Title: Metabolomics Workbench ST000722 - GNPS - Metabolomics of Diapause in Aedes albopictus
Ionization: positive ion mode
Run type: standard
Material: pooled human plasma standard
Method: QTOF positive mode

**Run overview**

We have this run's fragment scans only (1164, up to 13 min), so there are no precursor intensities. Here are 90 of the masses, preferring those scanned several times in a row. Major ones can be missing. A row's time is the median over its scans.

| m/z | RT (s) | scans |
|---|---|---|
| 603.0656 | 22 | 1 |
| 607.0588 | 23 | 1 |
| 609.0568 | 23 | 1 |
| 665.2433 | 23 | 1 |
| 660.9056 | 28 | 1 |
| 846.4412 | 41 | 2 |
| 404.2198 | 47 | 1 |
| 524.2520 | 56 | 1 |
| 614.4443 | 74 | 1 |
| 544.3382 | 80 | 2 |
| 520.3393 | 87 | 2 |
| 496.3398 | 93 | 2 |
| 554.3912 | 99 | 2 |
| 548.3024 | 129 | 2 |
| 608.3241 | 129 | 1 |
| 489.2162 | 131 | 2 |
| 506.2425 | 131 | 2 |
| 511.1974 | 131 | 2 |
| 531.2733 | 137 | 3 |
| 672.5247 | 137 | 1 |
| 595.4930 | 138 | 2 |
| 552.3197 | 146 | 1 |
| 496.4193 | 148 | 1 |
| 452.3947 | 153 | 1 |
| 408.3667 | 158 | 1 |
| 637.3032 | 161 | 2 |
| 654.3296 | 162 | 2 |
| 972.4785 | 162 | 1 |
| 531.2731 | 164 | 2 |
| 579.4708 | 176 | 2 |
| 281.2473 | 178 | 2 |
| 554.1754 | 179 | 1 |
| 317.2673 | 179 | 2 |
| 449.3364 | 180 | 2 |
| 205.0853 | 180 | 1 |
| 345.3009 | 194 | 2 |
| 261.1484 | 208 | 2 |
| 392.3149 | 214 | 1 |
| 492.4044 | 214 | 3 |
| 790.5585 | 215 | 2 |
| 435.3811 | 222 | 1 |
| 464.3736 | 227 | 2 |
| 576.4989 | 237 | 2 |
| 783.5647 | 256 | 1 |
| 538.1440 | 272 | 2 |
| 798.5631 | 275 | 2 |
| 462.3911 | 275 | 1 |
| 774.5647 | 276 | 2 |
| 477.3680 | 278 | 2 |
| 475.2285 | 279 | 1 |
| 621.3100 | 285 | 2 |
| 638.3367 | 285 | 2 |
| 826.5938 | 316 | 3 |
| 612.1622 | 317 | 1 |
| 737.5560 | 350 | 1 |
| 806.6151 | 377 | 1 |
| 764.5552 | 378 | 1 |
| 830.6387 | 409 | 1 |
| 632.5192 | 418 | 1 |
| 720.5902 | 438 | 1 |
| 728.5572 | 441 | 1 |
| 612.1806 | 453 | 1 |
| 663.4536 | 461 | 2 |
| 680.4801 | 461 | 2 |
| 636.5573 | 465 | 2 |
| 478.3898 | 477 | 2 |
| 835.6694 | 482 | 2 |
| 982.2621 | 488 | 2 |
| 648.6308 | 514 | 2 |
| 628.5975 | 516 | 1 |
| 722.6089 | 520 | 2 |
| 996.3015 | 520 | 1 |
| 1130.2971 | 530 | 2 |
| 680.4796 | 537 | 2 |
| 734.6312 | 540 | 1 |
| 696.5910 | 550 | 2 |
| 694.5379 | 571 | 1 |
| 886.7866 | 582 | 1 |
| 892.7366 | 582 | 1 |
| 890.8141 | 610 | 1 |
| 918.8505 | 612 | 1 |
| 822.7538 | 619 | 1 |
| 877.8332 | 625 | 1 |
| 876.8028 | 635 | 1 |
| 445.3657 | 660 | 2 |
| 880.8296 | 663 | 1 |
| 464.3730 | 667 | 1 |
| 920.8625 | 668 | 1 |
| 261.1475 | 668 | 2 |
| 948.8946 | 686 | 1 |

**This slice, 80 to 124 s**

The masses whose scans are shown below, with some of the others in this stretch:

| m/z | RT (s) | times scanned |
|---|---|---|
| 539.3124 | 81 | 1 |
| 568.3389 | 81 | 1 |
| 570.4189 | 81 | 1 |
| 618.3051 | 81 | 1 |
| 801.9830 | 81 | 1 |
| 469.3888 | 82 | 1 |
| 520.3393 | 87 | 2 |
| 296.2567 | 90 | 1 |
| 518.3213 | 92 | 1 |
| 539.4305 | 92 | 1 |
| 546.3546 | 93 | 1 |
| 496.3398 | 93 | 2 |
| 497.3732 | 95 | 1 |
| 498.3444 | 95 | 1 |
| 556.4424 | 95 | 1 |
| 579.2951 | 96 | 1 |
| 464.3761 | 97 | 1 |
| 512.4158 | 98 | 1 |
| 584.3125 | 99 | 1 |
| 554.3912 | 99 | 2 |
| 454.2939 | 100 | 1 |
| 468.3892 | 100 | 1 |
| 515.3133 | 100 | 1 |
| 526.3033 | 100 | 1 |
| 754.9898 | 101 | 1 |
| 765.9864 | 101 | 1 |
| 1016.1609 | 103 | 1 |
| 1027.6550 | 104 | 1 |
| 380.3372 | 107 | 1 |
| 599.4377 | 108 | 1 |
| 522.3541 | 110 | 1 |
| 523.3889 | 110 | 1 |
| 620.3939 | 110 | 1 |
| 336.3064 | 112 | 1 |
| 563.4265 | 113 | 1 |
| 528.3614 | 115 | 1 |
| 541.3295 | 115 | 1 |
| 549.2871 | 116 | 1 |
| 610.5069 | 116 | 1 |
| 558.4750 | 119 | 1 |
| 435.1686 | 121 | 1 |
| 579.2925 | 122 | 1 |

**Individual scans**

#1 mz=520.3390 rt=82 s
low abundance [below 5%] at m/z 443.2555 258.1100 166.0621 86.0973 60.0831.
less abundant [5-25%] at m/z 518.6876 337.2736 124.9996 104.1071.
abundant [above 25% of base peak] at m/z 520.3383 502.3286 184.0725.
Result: Fragments are those of a lysophosphatidylcholine. Mass fits LPC 18:2, C26H50NO7P, as [M+H]+.
Peaks:
  86.0973 C5H12N+
  104.1071 C5H14NO+
  124.9996 C2H6O4P+
  166.0621 C5H13NO3P+
  184.0725 C5H15NO4P+
  258.1100 C8H21NO6P+
  337.2736 C21H37O3+
  443.2555 C23H40O6P+
  502.3286 C26H49NO6P+
  520.3383 C26H51NO7P+ precursor

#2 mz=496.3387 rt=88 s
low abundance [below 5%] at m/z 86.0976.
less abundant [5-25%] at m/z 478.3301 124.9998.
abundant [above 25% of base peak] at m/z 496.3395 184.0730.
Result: Ion formula C24H51NO7P+; adduct and structure open. (p = 0.99). Likely class: Glycerophospholipids.
Peaks:
  124.9998 C2H6O4P+
  184.0730 C5H15NO4P+
  478.3301 C24H49NO6P+
  496.3395 C24H51NO7P+ precursor

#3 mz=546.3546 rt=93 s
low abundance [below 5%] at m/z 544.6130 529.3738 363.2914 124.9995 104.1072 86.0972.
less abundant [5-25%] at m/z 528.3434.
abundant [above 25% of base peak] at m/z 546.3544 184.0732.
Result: lysophosphatidylcholine; LPC 20:3; C28H52NO7P; [M+H]+.
Peaks:
  104.1072 C5H14NO+
  124.9995 C2H6O4P+
  184.0732 C5H15NO4P+
  528.3434 C28H51NO6P+
  546.3544 C28H53NO7P+ precursor

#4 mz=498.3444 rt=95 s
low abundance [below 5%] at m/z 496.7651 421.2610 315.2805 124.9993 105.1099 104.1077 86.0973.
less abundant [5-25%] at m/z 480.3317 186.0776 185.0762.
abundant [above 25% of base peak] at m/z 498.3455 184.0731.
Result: Best ion formula, uncertain: C24H51NO7P+. The selected precursor is its M+2 isotope peak.

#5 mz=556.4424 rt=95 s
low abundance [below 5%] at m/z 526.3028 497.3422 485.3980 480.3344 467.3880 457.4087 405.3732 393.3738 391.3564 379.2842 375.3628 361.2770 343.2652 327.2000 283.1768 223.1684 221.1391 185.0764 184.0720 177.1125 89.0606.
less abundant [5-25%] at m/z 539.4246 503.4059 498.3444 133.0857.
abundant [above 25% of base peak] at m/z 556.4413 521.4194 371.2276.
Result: [M+NH4]+ of C28H58O9; a weak lead is Octaethylene glycol monododecyl ether, CCCCCCCCCCCCOCCOCCOCCOCCOCCOCCOCCOCCO or something close to it.

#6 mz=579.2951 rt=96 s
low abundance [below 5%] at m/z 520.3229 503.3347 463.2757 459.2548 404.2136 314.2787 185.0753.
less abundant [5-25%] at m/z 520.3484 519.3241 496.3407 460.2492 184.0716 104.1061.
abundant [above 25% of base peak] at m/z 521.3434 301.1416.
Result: Best ion formula, uncertain: C32H44NaO8+. This scan alone may not settle the call. (p = 0.80).
Peaks:
  301.1416 C16H22NaO4+

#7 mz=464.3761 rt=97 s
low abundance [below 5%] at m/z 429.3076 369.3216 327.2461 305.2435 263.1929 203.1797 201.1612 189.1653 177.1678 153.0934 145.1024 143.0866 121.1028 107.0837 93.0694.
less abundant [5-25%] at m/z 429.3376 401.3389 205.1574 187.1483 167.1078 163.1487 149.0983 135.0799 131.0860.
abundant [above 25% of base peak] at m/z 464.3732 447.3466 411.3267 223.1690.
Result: C28H50NO4+; most likely C28H46O4 as [M+NH4]+. No structure assigned. (p = 0.77).
Peaks:
  131.0860 C10H11+
  135.0799 C9H11O+
  163.1487 C12H19+
  187.1483 C14H19+
  223.1690 C14H23O2+
  411.3267 C28H43O2+
  429.3376 C28H45O3+
  447.3466 C28H47O4+
  464.3732 C28H50NO4+ precursor

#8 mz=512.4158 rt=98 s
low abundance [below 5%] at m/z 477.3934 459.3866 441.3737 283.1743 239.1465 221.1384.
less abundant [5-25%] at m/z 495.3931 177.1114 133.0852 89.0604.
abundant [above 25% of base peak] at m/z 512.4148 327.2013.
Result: C26H58NO8+; most likely C26H54O8 as [M+NH4]+. No structure assigned. (p = 0.97). Likely class: Organooxygen compounds.
Peaks:
  89.0604 C4H9O2+
  133.0852 C6H13O3+
  177.1114 C8H17O4+
  283.1743 C12H27O7+
  327.2013 C14H31O8+
  512.4148 C26H58NO8+ precursor
Structure candidates for C26H54O8 [M+NH4]+, most likely first:
  Dodecylheptaglycol, CCCCCCCCCCCCOCCOCCOCCOCCOCCOCCOCCO: 0.18
  CCCCCCCCCCC(C)OCCOCCOCCOCCOCCOCCOCCO (in silico): 0.07
  CCCCCCCC(CCCC)OCCOCCOCCOCCOCCOCCOCCO: 0.06
  none of these: 0.69

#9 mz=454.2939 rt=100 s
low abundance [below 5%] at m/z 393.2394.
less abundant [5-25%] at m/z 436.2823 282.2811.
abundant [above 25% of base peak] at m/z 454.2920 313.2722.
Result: Fragments are those of a lysophosphatidylethanolamine. Mass fits LPE 16:0, C21H44NO7P, as [M+H]+.
Peaks:
  313.2722 C19H37O3+
  436.2823 C21H43NO6P+
  454.2920 C21H45NO7P+ precursor

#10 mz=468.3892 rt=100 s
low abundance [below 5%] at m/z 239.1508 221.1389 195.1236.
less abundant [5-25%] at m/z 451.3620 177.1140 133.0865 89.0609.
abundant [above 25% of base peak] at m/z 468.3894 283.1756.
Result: C24H54NO7+; most likely C24H50O7 as [M+NH4]+. No structure assigned. (p = 0.98). Likely class: Organooxygen compounds.
Peaks:
  283.1756 C12H27O7+
  451.3620 C24H51O7+
  468.3894 C24H54NO7+ precursor
Structure candidates for C24H50O7 [M+NH4]+, most likely first:
  Hexaethylene glycol monododecyl ether, CCCCCCCCCCCCOCCOCCOCCOCCOCCOCCO: 0.45
  CCCCCCCCCCC(C)OCCOCCOCCOCCOCCOCCO (in silico): 0.04
  CCCCCCCC(CCCC)OCCOCCOCCOCCOCCOCCO: 0.03
  none of these: 0.48

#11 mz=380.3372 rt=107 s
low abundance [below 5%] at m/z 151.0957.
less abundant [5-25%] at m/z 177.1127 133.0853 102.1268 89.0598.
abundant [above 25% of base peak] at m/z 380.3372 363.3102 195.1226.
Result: Likely 3,6,9,12-Tetraoxatetracosan-1-ol, CCCCCCCCCCCCOCCOCCOCCOCCO or a close isomer (C20H42O5, [M+NH4]+). (p = 0.79). Likely class: Organooxygen compounds.
Peaks:
  195.1226 C8H19O5+
  363.3102 C20H43O5+
  380.3372 C20H46NO5+ precursor

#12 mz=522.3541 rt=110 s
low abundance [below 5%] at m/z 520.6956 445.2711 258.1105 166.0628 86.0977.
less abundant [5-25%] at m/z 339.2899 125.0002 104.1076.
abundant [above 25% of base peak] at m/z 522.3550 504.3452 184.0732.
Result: LPC 18:1, C26H52NO7P, [M+H]+; lysophosphatidylcholine by its class-specific fragments.
Peaks:
  104.1076 C5H14NO+
  125.0002 C2H6O4P+
  166.0628 C5H13NO3P+
  184.0732 C5H15NO4P+
  258.1105 C8H21NO6P+
  339.2899 C21H39O3+
  445.2711 C23H42O6P+
  504.3452 C26H51NO6P+
  522.3550 C26H53NO7P+ precursor

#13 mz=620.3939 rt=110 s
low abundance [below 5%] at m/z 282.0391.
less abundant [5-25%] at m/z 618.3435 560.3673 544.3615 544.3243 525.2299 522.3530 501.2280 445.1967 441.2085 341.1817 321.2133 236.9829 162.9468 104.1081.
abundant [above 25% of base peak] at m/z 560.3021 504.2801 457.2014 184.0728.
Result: Best ion formula, uncertain: C31H59NO9P+.

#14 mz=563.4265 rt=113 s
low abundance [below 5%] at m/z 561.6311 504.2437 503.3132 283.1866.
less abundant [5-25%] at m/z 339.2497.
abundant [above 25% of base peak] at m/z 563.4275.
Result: Best ion formula, uncertain: C32H60NaO6+. Another ion of the same compound would help confirm this. (p = 0.68).
Peaks:
  283.1866 C14H28NaO4+
  339.2497 C18H36NaO4+
  563.4275 C32H60NaO6+ precursor

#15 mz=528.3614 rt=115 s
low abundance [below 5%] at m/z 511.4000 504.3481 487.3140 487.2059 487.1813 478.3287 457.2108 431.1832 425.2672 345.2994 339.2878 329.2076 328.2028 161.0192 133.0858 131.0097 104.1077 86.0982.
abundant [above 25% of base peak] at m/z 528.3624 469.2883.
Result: Losses from the precursor: C3H9N to 469.2883. Low-mass fragments fit 104.1077 C5H14NO+.

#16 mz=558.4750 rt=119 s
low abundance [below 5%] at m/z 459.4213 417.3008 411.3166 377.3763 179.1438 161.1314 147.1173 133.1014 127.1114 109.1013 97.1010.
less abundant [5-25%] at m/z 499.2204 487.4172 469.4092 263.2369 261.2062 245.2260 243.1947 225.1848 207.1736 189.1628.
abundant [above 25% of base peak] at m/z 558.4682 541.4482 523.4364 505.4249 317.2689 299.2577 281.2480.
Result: Losses from the precursor: NH3 to 541.4482, H2O + NH3 to 523.4364. Ranked ion formulas (unconfirmed): C32H64NO6+, score 0.55. The first would be C32H60O6 as [M+NH4]+. If C32H64NO6+: peaks explained: 541.4482 C32H61O6+, 523.4364 C32H59O5+, 505.4249 C32H57O4+, 317.2689 C18H37O4+, 299.2577 C18H35O3+, 281.2480 C18H33O2+, 263.2369 C18H31O+, 261.2062 C14H29O4+, 245.2260 C18H29+, 243.1947 C14H27O3+, 225.1848 C14H25O2+, 207.1736 C14H23O+, 189.1628 C14H21+.

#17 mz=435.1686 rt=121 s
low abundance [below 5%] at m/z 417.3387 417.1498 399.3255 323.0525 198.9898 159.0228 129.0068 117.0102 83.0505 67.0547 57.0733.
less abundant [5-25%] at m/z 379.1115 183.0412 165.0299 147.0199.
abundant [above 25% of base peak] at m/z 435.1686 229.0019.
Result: C19H33O7P2+; most likely C19H32O7P2 as [M+H]+. No structure assigned. (p = 0.94). Likely class: Benzene and substituted derivatives.
Peaks:
  147.0199 C5H8O3P+
  229.0019 C5H11O6P2+
  435.1686 C19H33O7P2+ precursor
Structure candidates for C19H32O7P2 [M+H]+, most likely first:
  CC(C)(C)c1ccc(OP2OCC(CO)(COP(O)O)CO2)c(C(C)(C)C)c1 (in silico): 0.20
  none of these: 0.80

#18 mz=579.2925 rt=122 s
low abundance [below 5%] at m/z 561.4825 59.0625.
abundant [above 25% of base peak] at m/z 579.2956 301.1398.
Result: Ion formula C32H44NaO8+; adduct and structure open. (p = 0.97).
Peaks:
  301.1398 C16H22NaO4+
  579.2956 C32H44NaO8+ precursor

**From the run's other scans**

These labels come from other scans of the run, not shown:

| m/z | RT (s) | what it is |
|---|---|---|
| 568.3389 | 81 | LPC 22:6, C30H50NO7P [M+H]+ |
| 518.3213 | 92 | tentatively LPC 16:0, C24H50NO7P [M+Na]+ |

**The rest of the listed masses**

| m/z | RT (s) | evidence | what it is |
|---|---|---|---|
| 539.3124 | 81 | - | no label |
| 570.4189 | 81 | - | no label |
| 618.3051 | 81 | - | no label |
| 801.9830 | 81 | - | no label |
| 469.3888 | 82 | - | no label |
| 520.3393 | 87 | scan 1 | LPC 18:2, C26H50NO7P [M+H]+ |
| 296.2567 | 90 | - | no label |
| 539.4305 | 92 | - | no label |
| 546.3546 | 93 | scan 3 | LPC 20:3, C28H52NO7P [M+H]+ |
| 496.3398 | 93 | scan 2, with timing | probably [M+H]+ of the molecule that gives 518.3213 (tentatively LPC 16:0) |
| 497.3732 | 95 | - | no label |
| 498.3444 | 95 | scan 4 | perhaps an isotope peak of C24H51NO7P+ |
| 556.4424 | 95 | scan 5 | tentatively Octaethylene glycol monododecyl ether or an isomer, C28H58O9 [M+NH4]+, usually a lab contaminant |
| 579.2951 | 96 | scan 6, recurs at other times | tentatively C32H44NaO8+ (perhaps background, or a peak's tail) |
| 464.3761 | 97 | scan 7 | probably C28H46O4 [M+NH4]+ |
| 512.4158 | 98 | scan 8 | probably C26H54O8 [M+NH4]+, in a PEG-type series, so probably a contaminant |
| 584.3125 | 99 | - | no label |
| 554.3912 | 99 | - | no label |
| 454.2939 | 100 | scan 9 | LPE 16:0, C21H44NO7P [M+H]+ |
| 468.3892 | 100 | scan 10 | probably C24H50O7 [M+NH4]+, in a PEG-type series, so probably a contaminant |
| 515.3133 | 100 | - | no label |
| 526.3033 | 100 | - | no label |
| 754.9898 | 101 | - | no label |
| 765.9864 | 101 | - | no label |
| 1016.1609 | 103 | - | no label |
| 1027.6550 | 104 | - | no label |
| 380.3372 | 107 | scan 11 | likely 3,6,9,12-Tetraoxatetracosan-1-ol or an isomer, C20H42O5 [M+NH4]+, usually a lab contaminant |
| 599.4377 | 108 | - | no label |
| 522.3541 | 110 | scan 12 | LPC 18:1, C26H52NO7P [M+H]+ |
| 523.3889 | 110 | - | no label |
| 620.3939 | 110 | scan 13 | tentatively C31H59NO9P+ |
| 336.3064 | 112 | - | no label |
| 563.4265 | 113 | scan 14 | tentatively C32H60NaO6+ |
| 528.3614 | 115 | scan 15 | no label |
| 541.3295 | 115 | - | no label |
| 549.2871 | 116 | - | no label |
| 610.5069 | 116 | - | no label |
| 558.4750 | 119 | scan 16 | no label |
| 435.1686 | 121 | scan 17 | probably C19H32O7P2 [M+H]+ |
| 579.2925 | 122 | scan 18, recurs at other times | C32H44NaO8+ (perhaps background, or a peak's tail) |

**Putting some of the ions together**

- At 92 s, 2 masses probably come from one molecule, tentatively LPC 16:0 (C24H50NO7P): 518.3213 [M+Na]+ and 496.3398 [M+H]+.